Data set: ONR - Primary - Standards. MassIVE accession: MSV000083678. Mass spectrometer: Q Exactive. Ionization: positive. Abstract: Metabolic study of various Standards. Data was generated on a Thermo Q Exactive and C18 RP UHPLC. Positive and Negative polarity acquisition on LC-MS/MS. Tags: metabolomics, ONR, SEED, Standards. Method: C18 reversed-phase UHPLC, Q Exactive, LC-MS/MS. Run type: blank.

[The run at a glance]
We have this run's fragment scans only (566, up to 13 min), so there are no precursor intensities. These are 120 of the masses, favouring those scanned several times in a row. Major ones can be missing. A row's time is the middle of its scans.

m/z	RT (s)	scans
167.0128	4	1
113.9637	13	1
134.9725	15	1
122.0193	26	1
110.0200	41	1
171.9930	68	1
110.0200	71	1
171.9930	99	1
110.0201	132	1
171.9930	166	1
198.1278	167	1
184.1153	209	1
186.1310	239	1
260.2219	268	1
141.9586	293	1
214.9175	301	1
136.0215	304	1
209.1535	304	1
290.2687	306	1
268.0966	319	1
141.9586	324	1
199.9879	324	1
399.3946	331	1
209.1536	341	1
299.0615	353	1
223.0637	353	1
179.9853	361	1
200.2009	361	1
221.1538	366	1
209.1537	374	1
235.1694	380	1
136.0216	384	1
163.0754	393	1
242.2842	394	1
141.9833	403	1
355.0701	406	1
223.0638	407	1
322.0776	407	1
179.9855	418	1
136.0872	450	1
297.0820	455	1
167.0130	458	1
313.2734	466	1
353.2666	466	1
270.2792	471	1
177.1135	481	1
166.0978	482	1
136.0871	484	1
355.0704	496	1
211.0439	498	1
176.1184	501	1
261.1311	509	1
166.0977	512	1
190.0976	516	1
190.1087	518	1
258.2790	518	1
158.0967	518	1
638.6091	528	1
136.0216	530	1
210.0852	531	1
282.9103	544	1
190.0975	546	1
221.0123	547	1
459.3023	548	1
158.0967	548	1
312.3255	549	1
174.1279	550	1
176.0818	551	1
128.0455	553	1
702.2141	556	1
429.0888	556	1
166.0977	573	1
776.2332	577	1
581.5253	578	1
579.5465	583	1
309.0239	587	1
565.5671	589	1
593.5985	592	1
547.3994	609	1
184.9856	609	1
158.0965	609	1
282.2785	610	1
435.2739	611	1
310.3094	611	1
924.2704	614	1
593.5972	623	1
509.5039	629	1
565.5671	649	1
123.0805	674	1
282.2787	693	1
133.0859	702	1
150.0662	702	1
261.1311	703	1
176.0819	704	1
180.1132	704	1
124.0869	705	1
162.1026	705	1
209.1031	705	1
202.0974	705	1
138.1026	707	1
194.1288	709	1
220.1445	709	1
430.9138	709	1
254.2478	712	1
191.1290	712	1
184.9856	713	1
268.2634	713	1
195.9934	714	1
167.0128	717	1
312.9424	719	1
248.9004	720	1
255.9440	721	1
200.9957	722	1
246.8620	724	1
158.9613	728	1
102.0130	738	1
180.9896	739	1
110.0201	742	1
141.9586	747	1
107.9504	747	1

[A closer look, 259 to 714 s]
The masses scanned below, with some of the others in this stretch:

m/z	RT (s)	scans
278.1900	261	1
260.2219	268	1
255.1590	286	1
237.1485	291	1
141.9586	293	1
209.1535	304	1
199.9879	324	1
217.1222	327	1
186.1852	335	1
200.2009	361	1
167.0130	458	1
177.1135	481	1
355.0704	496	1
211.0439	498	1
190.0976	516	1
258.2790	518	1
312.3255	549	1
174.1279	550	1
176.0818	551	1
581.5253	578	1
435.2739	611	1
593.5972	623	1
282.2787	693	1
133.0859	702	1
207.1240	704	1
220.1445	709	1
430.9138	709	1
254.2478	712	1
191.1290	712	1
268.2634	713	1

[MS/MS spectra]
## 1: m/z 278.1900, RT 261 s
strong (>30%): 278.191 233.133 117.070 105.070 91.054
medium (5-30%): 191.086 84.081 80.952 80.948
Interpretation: [M+H]+, C20H23N, CN(C)CCC=C1c2ccccc2CCc2ccccc21, Amitriptyline [level 2].
Peak formulas, by exact mass:
  84.081 = C5H10N+
  91.054 = C7H7+ benzyl/tropylium
  105.070 = C8H9+
  117.070 = C9H9+
  191.086 = C15H11+
  233.133 = C18H17+
  278.191 = precursor

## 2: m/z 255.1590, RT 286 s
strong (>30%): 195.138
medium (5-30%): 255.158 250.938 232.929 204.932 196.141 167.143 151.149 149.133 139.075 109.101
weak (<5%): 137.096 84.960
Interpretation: C14H23O4+; most likely C14H22O4 as [M+H]+. No structure assigned. Estimated probability 0.90.
Peak formulas, by exact mass:
  109.101 = C8H13+
  137.096 = C9H13O+
  139.075 = C8H11O2+
  149.133 = C11H17+
  151.149 = C11H19+
  167.143 = C11H19O+
  195.138 = C12H19O2+
  255.158 = precursor

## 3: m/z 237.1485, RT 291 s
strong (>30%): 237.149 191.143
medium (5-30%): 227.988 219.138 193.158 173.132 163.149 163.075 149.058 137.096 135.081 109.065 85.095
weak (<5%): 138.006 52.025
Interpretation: C14H21O3+; most likely C14H20O3 as [M+H]+. No structure assigned. Estimated probability 0.95.
Peak formulas, by exact mass:
  109.065 = C7H9O+
  135.081 = C9H11O+
  137.096 = C9H13O+
  163.075 = C10H11O2+
  163.149 = C12H19+
  173.132 = C13H17+
  191.143 = C13H19O+
  193.158 = C13H21O+
  219.138 = C14H19O2+
  237.149 = precursor

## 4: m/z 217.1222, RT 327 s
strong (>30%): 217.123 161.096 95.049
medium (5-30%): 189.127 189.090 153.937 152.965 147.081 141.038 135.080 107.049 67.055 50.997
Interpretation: Composition C14H17O2+; not identified further. Estimated probability 0.99.
Peak formulas, by exact mass:
  67.055 = C5H7+
  95.049 = C6H7O+
  107.049 = C7H7O+
  135.080 = C9H11O+
  147.081 = C10H11O+
  161.096 = C11H13O+
  189.090 = C12H13O2+
  189.127 = C13H17O+
  217.123 = precursor

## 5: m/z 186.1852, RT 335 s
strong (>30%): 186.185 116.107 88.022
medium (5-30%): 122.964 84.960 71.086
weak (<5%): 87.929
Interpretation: C11H24NO+; most likely C11H23NO as [M+H]+. No structure assigned. Estimated probability 0.99.
Peak formulas, by exact mass:
  71.086 = C5H11+
  116.107 = C6H14NO+
  186.185 = precursor
Chance of each structure for C11H23NO [M+H]+:
  CCC(C)CNC(=O)C(C)C(C)C (in silico) 0.12
  N-[(2S)-2-methylbutyl]hexanamide, CCCCCC(=O)NCC(C)CC 0.08
  3-methyl-N-(2-methylbutyl)pentanamide, CCC(C)CNC(=O)CC(C)CC 0.08
  N-pentylhexanamide, CCCCCNC(=O)CCCCC 0.07
  none of these 0.65

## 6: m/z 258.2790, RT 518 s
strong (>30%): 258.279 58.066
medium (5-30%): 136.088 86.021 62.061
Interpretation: Composition C16H36NO+; not identified further. Estimated probability 0.99.
Peak formulas, by exact mass:
  58.066 = C3H8N+
  62.061 = C2H8NO+
  258.279 = precursor

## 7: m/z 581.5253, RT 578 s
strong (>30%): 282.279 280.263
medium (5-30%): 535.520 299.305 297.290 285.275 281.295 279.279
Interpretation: Tentative composition C35H69N2O4+. Estimated probability 0.72.
Peak formulas, by exact mass:
  279.279 = C18H35N2+
  280.263 = C18H34NO+
  281.295 = C18H37N2+
  282.279 = C18H36NO+
  297.290 = C18H37N2O+
  299.305 = C18H39N2O+
  535.520 = C34H67N2O2+

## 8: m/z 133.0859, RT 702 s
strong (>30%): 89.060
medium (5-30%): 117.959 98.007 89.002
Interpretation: Composition C6H13O3+; not identified further. May be an in-source fragment. Estimated probability 1.00.
Peak formulas, by exact mass:
  89.060 = C4H9O2+

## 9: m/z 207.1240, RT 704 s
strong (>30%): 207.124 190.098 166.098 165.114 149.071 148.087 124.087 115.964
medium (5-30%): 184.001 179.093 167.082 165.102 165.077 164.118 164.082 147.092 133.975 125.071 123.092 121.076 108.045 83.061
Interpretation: Composition C10H15N4O+; not identified further. Estimated probability 0.95.
Peak formulas, by exact mass:
  83.061 = C4H7N2+
  108.045 = C6H6NO+
  121.076 = C7H9N2+
  123.092 = C7H11N2+
  124.087 = C6H10N3+
  125.071 = C6H9N2O+
  147.092 = C9H11N2+
  148.087 = C8H10N3+
  149.071 = C8H9N2O+
  164.082 = C8H10N3O+
  164.118 = C9H14N3+
  165.077 = C7H9N4O+
  165.102 = C9H13N2O+
  165.114 = C8H13N4+
  166.098 = C8H12N3O+
  179.093 = C8H11N4O+
  190.098 = C10H12N3O+
  207.124 = precursor

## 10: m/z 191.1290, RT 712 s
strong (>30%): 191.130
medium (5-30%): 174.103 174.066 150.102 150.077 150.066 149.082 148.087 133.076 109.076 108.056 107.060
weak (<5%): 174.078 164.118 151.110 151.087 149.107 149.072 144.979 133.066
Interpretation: Composition C10H15N4+; not identified further. Estimated probability 0.99.
Peak formulas, by exact mass:
  107.060 = C6H7N2+
  108.056 = C5H6N3+
  109.076 = C6H9N2+
  133.076 = C8H9N2+
  148.087 = C8H10N3+
  149.082 = C7H9N4+
  149.107 = C9H13N2+
  150.102 = C8H12N3+
  151.110 = C8H13N3+•
  164.118 = C9H14N3+
  174.103 = C10H12N3+
  191.130 = precursor

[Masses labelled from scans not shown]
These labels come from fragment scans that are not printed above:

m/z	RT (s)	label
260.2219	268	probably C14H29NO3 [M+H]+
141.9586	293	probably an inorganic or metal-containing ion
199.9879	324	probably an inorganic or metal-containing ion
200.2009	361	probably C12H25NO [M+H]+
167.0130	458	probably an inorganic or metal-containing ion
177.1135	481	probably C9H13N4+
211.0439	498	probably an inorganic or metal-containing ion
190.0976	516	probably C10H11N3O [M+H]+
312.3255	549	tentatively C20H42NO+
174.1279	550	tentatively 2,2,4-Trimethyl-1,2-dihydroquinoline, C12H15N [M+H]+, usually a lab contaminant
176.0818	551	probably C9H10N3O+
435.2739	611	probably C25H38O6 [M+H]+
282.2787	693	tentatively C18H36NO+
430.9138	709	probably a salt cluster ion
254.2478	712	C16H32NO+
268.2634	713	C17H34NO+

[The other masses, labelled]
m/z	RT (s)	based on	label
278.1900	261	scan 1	putatively Amitriptyline, C20H23N [M+H]+
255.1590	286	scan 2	probably C14H22O4 [M+H]+
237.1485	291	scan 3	probably C14H20O3 [M+H]+
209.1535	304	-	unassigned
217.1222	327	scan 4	C14H17O2+
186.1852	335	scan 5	probably C11H23NO [M+H]+
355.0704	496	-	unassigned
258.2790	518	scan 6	C16H36NO+
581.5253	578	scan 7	tentatively C35H69N2O4+
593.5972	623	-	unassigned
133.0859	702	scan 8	C6H13O3+
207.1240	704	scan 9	C10H15N4O+
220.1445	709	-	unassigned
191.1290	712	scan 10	C10H15N4+